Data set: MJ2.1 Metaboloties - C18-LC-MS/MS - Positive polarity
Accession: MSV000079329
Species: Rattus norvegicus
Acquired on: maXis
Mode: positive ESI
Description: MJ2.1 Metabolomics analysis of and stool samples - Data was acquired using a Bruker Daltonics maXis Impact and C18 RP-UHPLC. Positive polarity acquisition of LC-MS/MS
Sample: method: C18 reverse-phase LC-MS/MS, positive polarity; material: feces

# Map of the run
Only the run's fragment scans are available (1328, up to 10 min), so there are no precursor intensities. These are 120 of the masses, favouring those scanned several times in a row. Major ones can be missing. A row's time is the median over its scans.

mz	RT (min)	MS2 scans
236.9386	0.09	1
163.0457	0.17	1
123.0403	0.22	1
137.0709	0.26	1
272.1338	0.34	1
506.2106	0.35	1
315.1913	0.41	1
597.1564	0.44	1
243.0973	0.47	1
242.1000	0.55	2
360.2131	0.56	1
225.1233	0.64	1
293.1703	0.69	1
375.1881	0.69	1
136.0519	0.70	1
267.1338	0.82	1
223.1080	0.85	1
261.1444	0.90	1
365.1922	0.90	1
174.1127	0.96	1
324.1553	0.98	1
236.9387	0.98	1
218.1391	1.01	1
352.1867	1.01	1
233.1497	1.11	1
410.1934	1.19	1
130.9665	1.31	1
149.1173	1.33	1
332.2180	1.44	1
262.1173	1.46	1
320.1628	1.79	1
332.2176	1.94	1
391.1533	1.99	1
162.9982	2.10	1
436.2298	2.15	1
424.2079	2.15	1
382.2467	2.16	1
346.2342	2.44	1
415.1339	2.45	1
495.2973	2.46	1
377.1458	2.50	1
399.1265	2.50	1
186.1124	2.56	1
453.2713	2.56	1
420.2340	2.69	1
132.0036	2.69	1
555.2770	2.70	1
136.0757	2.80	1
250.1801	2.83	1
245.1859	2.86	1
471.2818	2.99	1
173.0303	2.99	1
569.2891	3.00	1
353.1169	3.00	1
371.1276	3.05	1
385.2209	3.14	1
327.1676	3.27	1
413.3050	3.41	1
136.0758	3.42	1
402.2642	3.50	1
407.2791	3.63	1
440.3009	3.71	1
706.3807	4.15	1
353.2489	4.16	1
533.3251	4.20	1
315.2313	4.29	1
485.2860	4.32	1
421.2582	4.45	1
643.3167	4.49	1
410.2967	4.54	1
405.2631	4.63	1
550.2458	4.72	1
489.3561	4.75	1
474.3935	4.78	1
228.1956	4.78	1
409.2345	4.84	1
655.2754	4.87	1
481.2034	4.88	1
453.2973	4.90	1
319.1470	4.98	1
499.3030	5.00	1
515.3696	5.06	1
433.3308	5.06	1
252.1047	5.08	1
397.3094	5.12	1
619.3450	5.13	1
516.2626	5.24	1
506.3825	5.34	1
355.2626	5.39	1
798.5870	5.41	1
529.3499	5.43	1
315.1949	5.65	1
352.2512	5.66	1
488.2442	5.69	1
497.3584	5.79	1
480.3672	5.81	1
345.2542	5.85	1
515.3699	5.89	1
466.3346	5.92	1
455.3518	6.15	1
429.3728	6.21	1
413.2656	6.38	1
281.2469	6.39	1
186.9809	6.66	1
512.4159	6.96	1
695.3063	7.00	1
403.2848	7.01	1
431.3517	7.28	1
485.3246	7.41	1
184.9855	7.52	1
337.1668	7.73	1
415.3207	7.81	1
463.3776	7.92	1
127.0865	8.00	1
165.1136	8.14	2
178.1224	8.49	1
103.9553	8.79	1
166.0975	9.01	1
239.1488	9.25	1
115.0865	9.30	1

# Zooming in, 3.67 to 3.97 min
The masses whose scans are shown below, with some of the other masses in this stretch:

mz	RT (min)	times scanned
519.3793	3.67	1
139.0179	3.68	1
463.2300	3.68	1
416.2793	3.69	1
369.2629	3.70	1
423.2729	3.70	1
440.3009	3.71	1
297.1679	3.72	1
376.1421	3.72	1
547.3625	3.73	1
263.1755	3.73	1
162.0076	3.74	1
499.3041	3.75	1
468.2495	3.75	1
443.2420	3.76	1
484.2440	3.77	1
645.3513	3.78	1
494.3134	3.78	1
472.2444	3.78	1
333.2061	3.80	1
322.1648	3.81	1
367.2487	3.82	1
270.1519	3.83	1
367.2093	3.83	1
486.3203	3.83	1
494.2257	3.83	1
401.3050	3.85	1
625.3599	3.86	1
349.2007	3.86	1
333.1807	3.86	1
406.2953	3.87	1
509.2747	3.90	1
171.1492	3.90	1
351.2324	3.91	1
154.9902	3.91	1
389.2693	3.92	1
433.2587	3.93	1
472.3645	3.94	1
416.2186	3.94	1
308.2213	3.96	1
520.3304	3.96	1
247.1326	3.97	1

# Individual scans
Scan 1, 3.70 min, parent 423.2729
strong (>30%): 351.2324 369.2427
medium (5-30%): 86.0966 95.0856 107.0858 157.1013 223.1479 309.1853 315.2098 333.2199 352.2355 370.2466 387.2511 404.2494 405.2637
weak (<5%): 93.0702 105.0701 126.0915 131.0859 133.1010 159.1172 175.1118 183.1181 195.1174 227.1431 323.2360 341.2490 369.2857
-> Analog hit: 3alpha,6beta,7beta,12alpha-Tetrahydroxy-5beta-cholan-24-oic Acid | CC(CCC(=O)O)C1CCC2C3C(O)C(O)C4CC(O)CCC4(C)C3CC(O)C12C | [M+H]+ | delta -2.0157 | -H2. Formula C24H38O6, [M+H]+. The formula is firmer than the structure.
Peak formulas, by exact mass: m/z 387.2511 C24H35O4+ (loss of 2 H2O); m/z 369.2427 C24H33O3+ (loss of 3 H2O); m/z 351.2324 C24H31O2+; m/z 341.2490 C23H33O2+; m/z 333.2199 C24H29O+; m/z 323.2360 C23H31O+; m/z 309.1853 C21H25O2+; m/z 227.1431 C16H19O+; m/z 223.1479 C17H19+; m/z 195.1174 C15H15+; m/z 175.1118 C12H15O+; m/z 159.1172 C12H15+; m/z 157.1013 C12H13+; m/z 133.1010 C10H13+; m/z 131.0859 C10H11+; m/z 107.0858 C8H11+; m/z 105.0701 C8H9+

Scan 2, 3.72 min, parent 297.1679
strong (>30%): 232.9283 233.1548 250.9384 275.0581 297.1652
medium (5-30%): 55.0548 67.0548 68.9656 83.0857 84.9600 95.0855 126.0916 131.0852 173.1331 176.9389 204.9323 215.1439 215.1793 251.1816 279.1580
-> Neutral losses: H2O to 279.1580. Fragments with one fitting formula: 173.1331 C13H17+, 131.0852 C10H11+, 126.0916 C7H12NO+, 95.0855 C7H11+, 83.0857 C6H11+, 67.0548 C5H7+, 55.0548 C4H7+. No formula scored well. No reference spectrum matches.

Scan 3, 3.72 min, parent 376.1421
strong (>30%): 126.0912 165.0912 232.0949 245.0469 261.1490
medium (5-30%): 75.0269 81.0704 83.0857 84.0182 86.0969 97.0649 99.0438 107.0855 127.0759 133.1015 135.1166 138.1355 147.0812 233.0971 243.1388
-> Ion formula C16H26NO7S+; adduct and structure open. A better scan would help confirm this. (p = 0.96).
Peak formulas, by exact mass: m/z 245.0469 C10H13O5S+; m/z 165.0912 C10H13O2+; m/z 147.0812 C10H11O+; m/z 135.1166 C10H15+; m/z 133.1015 C10H13+; m/z 127.0759 C7H11O2+; m/z 107.0855 C8H11+; m/z 99.0438 C5H7O2+; m/z 97.0649 C6H9O+; m/z 83.0857 C6H11+; m/z 81.0704 C6H9+; m/z 75.0269 C3H7S+

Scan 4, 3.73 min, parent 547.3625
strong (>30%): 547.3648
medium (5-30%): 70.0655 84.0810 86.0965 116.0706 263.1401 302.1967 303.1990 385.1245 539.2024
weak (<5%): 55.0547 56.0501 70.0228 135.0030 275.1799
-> Fragments with one fitting formula: 116.0706 C5H10NO2+, 86.0965 C5H12N+, 84.0810 C5H10N+, 70.0655 C4H8N+, 56.0501 C3H6N+, 55.0547 C4H7+. Commonly read as 86.0965 (leucine or isoleucine immonium), 84.0810 (lysine or pipecolate immonium), 70.0655 (proline immonium), though other structures fit. No formula scored well. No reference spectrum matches.

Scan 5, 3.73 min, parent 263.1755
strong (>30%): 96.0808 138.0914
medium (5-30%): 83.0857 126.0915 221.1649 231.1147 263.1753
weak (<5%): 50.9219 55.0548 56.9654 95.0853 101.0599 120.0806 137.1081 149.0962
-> Ion formula probably C15H23N2O2+. (p = 0.58).
Peak formulas, by exact mass: m/z 263.1753 C15H23N2O2+ precursor; m/z 221.1649 C13H21N2O+ (loss of C2H2O); m/z 138.0914 C8H12NO+; m/z 137.1081 C8H13N2+; m/z 126.0915 C7H12NO+; m/z 96.0808 C6H10N+; m/z 95.0853 C7H11+; m/z 83.0857 C6H11+; m/z 55.0548 C4H7+

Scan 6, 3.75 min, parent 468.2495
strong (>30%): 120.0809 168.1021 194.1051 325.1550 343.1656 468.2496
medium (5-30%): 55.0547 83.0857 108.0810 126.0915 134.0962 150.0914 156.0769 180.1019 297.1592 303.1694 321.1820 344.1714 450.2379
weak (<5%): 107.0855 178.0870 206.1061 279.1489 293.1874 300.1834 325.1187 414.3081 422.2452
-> Ion formula probably C26H34N3O5+. (p = 0.77).
Peak formulas, by exact mass: m/z 468.2496 C26H34N3O5+ precursor; m/z 450.2379 C26H32N3O4+ (loss of H2O); m/z 422.2452 C25H32N3O3+ (loss of CH2O2); m/z 343.1656 C19H23N2O4+; m/z 325.1550 C19H21N2O3+; m/z 325.1187 C18H17N2O4+; m/z 321.1820 C17H25N2O4+; m/z 303.1694 C17H23N2O3+; m/z 297.1592 C18H21N2O2+; m/z 293.1874 C16H25N2O3+; m/z 279.1489 C18H19N2O+; m/z 194.1051 C10H14N2O2+•; m/z 180.1019 C10H14NO2+; m/z 178.0870 C10H12NO2+; m/z 168.1021 C9H14NO2+; m/z 156.0769 C6H10N3O2+; m/z 150.0914 C9H12NO+; m/z 134.0962 C9H12N+; m/z 126.0915 C7H12NO+; m/z 120.0809 C8H10N+; m/z 108.0810 C7H10N+; m/z 107.0855 C8H11+; m/z 83.0857 C6H11+; m/z 55.0547 C4H7+

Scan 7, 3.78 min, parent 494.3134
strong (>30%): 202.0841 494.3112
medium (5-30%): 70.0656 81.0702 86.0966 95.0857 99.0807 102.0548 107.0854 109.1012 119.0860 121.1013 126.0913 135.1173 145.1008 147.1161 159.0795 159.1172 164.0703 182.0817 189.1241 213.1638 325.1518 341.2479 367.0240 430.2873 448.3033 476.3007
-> Candidate ion formulas, none certain: C27H44NO7+ 0.53. Assuming C27H44NO7+: assigned ions: 476.3007 C27H42NO6+, 341.2479 C23H33O2+, 213.1638 C16H21+, 182.0817 C9H12NO3+, 164.0703 C9H10NO2+, 159.1172 C12H15+, 159.0795 C11H11O+, 147.1161 C11H15+, 145.1008 C11H13+, 135.1173 C10H15+, 126.0913 C7H12NO+, 121.1013 C9H13+, 119.0860 C9H11+, 109.1012 C8H13+, 107.0854 C8H11+, 102.0548 C4H8NO2+, 99.0807 C6H11O+, 95.0857 C7H11+, 86.0966 C5H12N+, 81.0702 C6H9+, 70.0656 C4H8N+. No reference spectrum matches.

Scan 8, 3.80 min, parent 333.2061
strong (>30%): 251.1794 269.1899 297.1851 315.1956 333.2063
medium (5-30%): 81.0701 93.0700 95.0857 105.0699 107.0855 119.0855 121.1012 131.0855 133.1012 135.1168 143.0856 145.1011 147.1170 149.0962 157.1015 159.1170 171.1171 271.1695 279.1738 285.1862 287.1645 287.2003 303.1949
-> Ion formula C20H29O4+; adduct and structure open. (p = 1.00).
Peak formulas, by exact mass: m/z 333.2063 C20H29O4+ precursor; m/z 315.1956 C20H27O3+ (loss of H2O); m/z 303.1949 C19H27O3+ (loss of CH2O); m/z 297.1851 C20H25O2+ (loss of 2 H2O); m/z 287.2003 C19H27O2+ (loss of CH2O2); m/z 287.1645 C18H23O3+ (loss of C2H6O); m/z 285.1862 C19H25O2+ (loss of CH4O2); m/z 279.1738 C20H23O+ (loss of 3 H2O); m/z 271.1695 C18H23O2+ (loss of C2H6O2); m/z 269.1899 C19H25O+ (loss of CH2O2 + H2O); m/z 251.1794 C19H23+; m/z 171.1171 C13H15+; m/z 159.1170 C12H15+; m/z 157.1015 C12H13+; m/z 149.0962 C10H13O+; m/z 147.1170 C11H15+; m/z 145.1011 C11H13+; m/z 143.0856 C11H11+; m/z 135.1168 C10H15+; m/z 133.1012 C10H13+; m/z 131.0855 C10H11+; m/z 121.1012 C9H13+; m/z 119.0855 C9H11+; m/z 107.0855 C8H11+; m/z 105.0699 C8H9+; m/z 95.0857 C7H11+; m/z 93.0700 C7H9+; m/z 81.0701 C6H9+

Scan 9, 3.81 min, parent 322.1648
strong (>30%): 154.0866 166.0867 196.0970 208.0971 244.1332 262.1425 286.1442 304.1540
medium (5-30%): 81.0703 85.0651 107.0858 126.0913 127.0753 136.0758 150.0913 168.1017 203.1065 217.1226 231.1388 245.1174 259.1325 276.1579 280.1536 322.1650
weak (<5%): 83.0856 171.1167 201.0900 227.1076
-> Ion C17H24NO5+, likely [M+H]+ of C17H23NO5; structure open. (p = 0.72).
Peak formulas, by exact mass: m/z 322.1650 C17H24NO5+ precursor; m/z 304.1540 C17H22NO4+ (loss of H2O); m/z 286.1442 C17H20NO3+ (loss of 2 H2O); m/z 280.1536 C15H22NO4+ (loss of C2H2O); m/z 262.1425 C15H20NO3+ (loss of C2H4O2); m/z 259.1325 C16H19O3+ (loss of CH5NO2); m/z 245.1174 C15H17O3+ (loss of C2H7NO2); m/z 244.1332 C15H18NO2+ (loss of C2H6O3); m/z 231.1388 C15H19O2+ (loss of C2H5NO3); m/z 227.1076 C15H15O2+; m/z 217.1226 C14H17O2+; m/z 208.0971 C11H14NO3+; m/z 203.1065 C13H15O2+; m/z 201.0900 C13H13O2+; m/z 196.0970 C10H14NO3+; m/z 171.1167 C13H15+; m/z 168.1017 C9H14NO2+; m/z 166.0867 C9H12NO2+; m/z 154.0866 C8H12NO2+; m/z 150.0913 C9H12NO+; m/z 136.0758 C8H10NO+; m/z 127.0753 C7H11O2+; m/z 126.0913 C7H12NO+; m/z 107.0858 C8H11+; m/z 85.0651 C5H9O+; m/z 83.0856 C6H11+; m/z 81.0703 C6H9+

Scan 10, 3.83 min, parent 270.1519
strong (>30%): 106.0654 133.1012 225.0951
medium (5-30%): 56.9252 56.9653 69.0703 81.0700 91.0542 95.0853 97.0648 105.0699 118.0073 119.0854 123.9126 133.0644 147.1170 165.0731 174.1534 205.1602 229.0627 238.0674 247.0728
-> Ion C14H24NO2S+, likely [M+H]+ of C14H23NO2S; structure open. (p = 0.71).
Peak formulas, by exact mass: m/z 225.0951 C12H17O2S+ (loss of C2H7N); m/z 165.0731 C10H13S+; m/z 147.1170 C11H15+; m/z 133.1012 C10H13+; m/z 133.0644 C9H9O+; m/z 119.0854 C9H11+; m/z 106.0654 C7H8N+; m/z 105.0699 C8H9+; m/z 97.0648 C6H9O+; m/z 95.0853 C7H11+; m/z 91.0542 C7H7+; m/z 81.0700 C6H9+; m/z 69.0703 C5H9+

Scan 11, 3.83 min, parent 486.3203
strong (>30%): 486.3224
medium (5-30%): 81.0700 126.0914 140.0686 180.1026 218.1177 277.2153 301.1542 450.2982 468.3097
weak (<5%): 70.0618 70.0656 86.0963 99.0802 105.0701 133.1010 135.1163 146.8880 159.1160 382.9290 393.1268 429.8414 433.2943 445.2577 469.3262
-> Ion formula probably C29H44NO5+. (p = 0.61).
Peak formulas, by exact mass: m/z 486.3224 C29H44NO5+ precursor; m/z 468.3097 C29H42NO4+ (loss of H2O); m/z 450.2982 C29H40NO3+ (loss of 2 H2O); m/z 433.2943 C26H41O5+ (loss of C3H3N); m/z 277.2153 C18H29O2+; m/z 218.1177 C13H16NO2+; m/z 180.1026 C10H14NO2+; m/z 159.1160 C12H15+; m/z 135.1163 C10H15+; m/z 133.1010 C10H13+; m/z 126.0914 C7H12NO+; m/z 105.0701 C8H9+; m/z 99.0802 C6H11O+; m/z 86.0963 C5H12N+; m/z 81.0700 C6H9+; m/z 70.0656 C4H8N+

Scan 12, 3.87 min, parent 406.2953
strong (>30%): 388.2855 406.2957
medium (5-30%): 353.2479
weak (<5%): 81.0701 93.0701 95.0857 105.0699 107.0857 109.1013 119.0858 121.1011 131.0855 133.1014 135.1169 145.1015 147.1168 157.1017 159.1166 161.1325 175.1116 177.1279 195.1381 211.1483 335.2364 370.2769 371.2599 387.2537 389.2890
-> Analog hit: a known compound | COC(=O)CCC(C)C1CCC2C3CC(=O)C4CC(O)CCC4(C)C3CCC12C | [M+H]+ | delta +0.9952 | +N -CH. Ion C24H40NO4+, neutral C24H39NO4. The scaffold is a hypothesis.
Peak formulas, by exact mass: m/z 406.2957 C24H40NO4+ precursor; m/z 388.2855 C24H38NO3+ (loss of H2O); m/z 177.1279 C12H17O+; m/z 175.1116 C12H15O+; m/z 161.1325 C12H17+; m/z 159.1166 C12H15+; m/z 157.1017 C12H13+; m/z 147.1168 C11H15+; m/z 145.1015 C11H13+; m/z 135.1169 C10H15+; m/z 133.1014 C10H13+; m/z 131.0855 C10H11+; m/z 121.1011 C9H13+; m/z 119.0858 C9H11+; m/z 109.1013 C8H13+; m/z 107.0857 C8H11+; m/z 105.0699 C8H9+; m/z 95.0857 C7H11+; m/z 93.0701 C7H9+; m/z 81.0701 C6H9+

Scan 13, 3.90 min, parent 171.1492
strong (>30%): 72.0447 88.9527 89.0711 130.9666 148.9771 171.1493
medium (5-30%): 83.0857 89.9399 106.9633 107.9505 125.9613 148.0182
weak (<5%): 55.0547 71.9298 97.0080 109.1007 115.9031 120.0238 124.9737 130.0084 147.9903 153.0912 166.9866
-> Ion formula probably C9H19N2O+. Some main peaks are unassigned, so the spectrum may be mixed.

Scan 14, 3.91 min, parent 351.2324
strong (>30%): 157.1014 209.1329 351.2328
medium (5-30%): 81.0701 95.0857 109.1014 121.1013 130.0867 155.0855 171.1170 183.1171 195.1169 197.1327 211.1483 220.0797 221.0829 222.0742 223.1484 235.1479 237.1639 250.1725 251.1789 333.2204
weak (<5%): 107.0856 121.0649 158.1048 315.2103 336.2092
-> Ion formula C24H31O2+; adduct and structure open. (p = 0.96).
Peak formulas, by exact mass: m/z 351.2328 C24H31O2+ precursor; m/z 333.2204 C24H29O+ (loss of H2O); m/z 315.2103 C24H27+ (loss of 2 H2O); m/z 251.1789 C19H23+; m/z 237.1639 C18H21+; m/z 235.1479 C18H19+; m/z 223.1484 C17H19+; m/z 211.1483 C16H19+; m/z 209.1329 C16H17+; m/z 197.1327 C15H17+; m/z 195.1169 C15H15+; m/z 183.1171 C14H15+; m/z 171.1170 C13H15+; m/z 157.1014 C12H13+; m/z 155.0855 C12H11+; m/z 121.1013 C9H13+; m/z 121.0649 C8H9O+; m/z 109.1014 C8H13+; m/z 107.0856 C8H11+; m/z 95.0857 C7H11+; m/z 81.0701 C6H9+

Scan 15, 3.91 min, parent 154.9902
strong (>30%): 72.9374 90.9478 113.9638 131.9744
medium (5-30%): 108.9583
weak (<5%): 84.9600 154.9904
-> Reads as inorganic or metal-containing ion. (p = 0.80)

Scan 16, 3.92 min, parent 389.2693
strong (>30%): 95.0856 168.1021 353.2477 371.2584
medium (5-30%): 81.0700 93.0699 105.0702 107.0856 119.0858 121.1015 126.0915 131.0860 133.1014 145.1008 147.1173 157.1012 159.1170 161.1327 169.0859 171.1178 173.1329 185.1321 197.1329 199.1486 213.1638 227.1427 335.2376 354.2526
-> Ion C24H37O4+, likely [M+H-2H2O]+ of C24H40O6; structure open. (p = 0.81).
Ranked candidates: 3beta,7alpha,12alpha-Trihydroxychol-5-en-24-oic Acid, CC(CCC(=O)O)C1CCC2C3C(O)C=C4CC(O)CCC4(C)C3CC(O)C12C as [M+H-H2O]+: 0.11; CC(CCC(=O)O)C1CCC2C3C(O)C(O)C4CC(O)CCC4(C)C3CC(O)C12C as [M+H-2H2O]+: 0.05; CC(CCC(=O)O)C1CCC2C3C(=O)C(O)C4CC(O)CCC4(C)C3CCC12C as [M+H-H2O]+: 0.04; none of these: 0.80
Peak formulas, by exact mass: m/z 371.2584 C24H35O3+ (loss of H2O); m/z 353.2477 C24H33O2+ (loss of 2 H2O); m/z 335.2376 C24H31O+ (loss of 3 H2O); m/z 227.1427 C16H19O+; m/z 213.1638 C16H21+; m/z 199.1486 C15H19+; m/z 197.1329 C15H17+; m/z 185.1321 C14H17+; m/z 173.1329 C13H17+; m/z 171.1178 C13H15+; m/z 169.0859 C9H13O3+; m/z 161.1327 C12H17+; m/z 159.1170 C12H15+; m/z 157.1012 C12H13+; m/z 147.1173 C11H15+; m/z 145.1008 C11H13+; m/z 133.1014 C10H13+; m/z 131.0860 C10H11+; m/z 121.1015 C9H13+; m/z 119.0858 C9H11+; m/z 107.0856 C8H11+; m/z 105.0702 C8H9+; m/z 95.0856 C7H11+; m/z 93.0699 C7H9+; m/z 81.0700 C6H9+

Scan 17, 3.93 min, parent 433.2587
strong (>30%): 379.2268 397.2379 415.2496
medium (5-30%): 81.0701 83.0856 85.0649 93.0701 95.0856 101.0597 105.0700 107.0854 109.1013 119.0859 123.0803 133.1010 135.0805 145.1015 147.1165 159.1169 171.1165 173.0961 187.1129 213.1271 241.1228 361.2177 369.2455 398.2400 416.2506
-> Ion formula C25H37O6+; adduct and structure open. (p = 1.00).
Ranked candidates for C25H36O6 [M+H]+: Erinacine E, CC(C)C1=C2C3CC=C4C(O)C5(O)COC6OC(C4C6(O)C5O)C3(C)CCC2(C)CC1: 0.11; none of these: 0.89
Peak formulas, by exact mass: m/z 415.2496 C25H35O5+ (loss of H2O); m/z 397.2379 C25H33O4+ (loss of 2 H2O); m/z 379.2268 C25H31O3+ (loss of 3 H2O); m/z 361.2177 C25H29O2+; m/z 241.1228 C16H17O2+; m/z 213.1271 C15H17O+; m/z 187.1129 C13H15O+; m/z 173.0961 C12H13O+; m/z 171.1165 C13H15+; m/z 159.1169 C12H15+; m/z 147.1165 C11H15+; m/z 145.1015 C11H13+; m/z 135.0805 C9H11O+; m/z 133.1010 C10H13+; m/z 123.0803 C8H11O+; m/z 119.0859 C9H11+; m/z 109.1013 C8H13+; m/z 107.0854 C8H11+; m/z 105.0700 C8H9+; m/z 101.0597 C5H9O2+; m/z 95.0856 C7H11+; m/z 93.0701 C7H9+; m/z 85.0649 C5H9O+; m/z 83.0856 C6H11+; m/z 81.0701 C6H9+

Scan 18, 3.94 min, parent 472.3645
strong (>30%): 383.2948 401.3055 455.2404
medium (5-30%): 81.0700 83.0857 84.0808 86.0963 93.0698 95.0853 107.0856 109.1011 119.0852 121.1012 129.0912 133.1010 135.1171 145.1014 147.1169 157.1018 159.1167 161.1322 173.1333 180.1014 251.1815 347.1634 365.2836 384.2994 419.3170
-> Ion C26H50NO6+, likely [M+NH4]+ of C26H46O6; structure open. (p = 0.95).
Peak formulas, by exact mass: m/z 419.3170 C26H43O4+ (loss of 2 H2O + NH3); m/z 401.3055 C26H41O3+; m/z 383.2948 C26H39O2+; m/z 180.1014 C10H14NO2+; m/z 173.1333 C13H17+; m/z 161.1322 C12H17+; m/z 159.1167 C12H15+; m/z 157.1018 C12H13+; m/z 147.1169 C11H15+; m/z 145.1014 C11H13+; m/z 135.1171 C10H15+; m/z 133.1010 C10H13+; m/z 129.0912 C7H13O2+; m/z 121.1012 C9H13+; m/z 119.0852 C9H11+; m/z 109.1011 C8H13+; m/z 107.0856 C8H11+; m/z 95.0853 C7H11+; m/z 93.0698 C7H9+; m/z 83.0857 C6H11+; m/z 81.0700 C6H9+

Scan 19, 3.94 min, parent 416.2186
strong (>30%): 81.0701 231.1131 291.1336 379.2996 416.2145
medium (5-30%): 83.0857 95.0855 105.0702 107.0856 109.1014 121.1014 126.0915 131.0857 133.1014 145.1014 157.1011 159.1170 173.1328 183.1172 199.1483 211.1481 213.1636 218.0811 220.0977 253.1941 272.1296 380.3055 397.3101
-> Fragments with one fitting formula: 173.1328 C13H17+, 159.1170 C12H15+, 157.1011 C12H13+, 145.1014 C11H13+, 133.1014 C10H13+, 131.0857 C10H11+, 126.0915 C7H12NO+, 121.1014 C9H13+, 109.1014 C8H13+, 107.0856 C8H11+, 105.0702 C8H9+, 95.0855 C7H11+, 83.0857 C6H11+, 81.0701 C6H9+. Candidate ion formulas, none certain: C22H30N3O5+ 0.12. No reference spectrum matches.

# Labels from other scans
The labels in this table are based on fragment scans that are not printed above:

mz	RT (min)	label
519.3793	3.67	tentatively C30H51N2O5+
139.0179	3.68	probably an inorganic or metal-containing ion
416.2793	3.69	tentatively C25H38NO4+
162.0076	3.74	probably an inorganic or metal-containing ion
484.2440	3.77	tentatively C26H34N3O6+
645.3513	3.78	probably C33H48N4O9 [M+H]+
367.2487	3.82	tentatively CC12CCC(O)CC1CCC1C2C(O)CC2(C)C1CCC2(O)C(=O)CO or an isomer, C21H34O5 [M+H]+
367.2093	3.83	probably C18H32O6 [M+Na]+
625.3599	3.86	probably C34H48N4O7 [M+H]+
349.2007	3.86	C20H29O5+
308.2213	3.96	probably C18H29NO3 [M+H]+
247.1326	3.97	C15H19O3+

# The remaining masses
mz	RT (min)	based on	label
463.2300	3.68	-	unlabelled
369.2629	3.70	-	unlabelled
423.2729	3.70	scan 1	probably C24H38O6 [M+H]+
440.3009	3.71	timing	probably [M+NH4]+ of the molecule that gives 423.2729 (C24H38O6)
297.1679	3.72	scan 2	unlabelled
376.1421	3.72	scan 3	probably C16H26NO7S+
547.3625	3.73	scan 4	unlabelled
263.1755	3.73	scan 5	tentatively C15H23N2O2+
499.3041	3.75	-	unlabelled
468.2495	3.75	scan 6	tentatively C26H34N3O5+
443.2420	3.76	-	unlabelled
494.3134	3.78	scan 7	unlabelled
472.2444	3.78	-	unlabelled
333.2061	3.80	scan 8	C20H29O4+
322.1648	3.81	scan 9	probably C17H23NO5 [M+H]+
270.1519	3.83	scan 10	probably C14H23NO2S [M+H]+
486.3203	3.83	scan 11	tentatively C29H44NO5+
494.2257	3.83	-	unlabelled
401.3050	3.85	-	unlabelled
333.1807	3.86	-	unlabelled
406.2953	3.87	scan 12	probably C24H39NO4 [M+H]+
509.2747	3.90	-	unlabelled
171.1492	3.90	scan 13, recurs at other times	tentatively C9H19N2O+ (the spectrum may be mixed) (perhaps background, or a peak's tail)
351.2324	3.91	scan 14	C24H31O2+
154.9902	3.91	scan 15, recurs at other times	probably an inorganic or metal-containing ion (perhaps background, or a peak's tail)
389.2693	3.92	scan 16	probably C24H40O6 [M+H-2H2O]+
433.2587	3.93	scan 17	C25H37O6+
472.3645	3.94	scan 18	probably C26H46O6 [M+NH4]+
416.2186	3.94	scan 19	unlabelled
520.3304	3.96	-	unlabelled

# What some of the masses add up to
- At 3.70 min, 2 masses probably come from one molecule, C24H38O6: 423.2729 [M+H]+ and 440.3009 [M+NH4]+.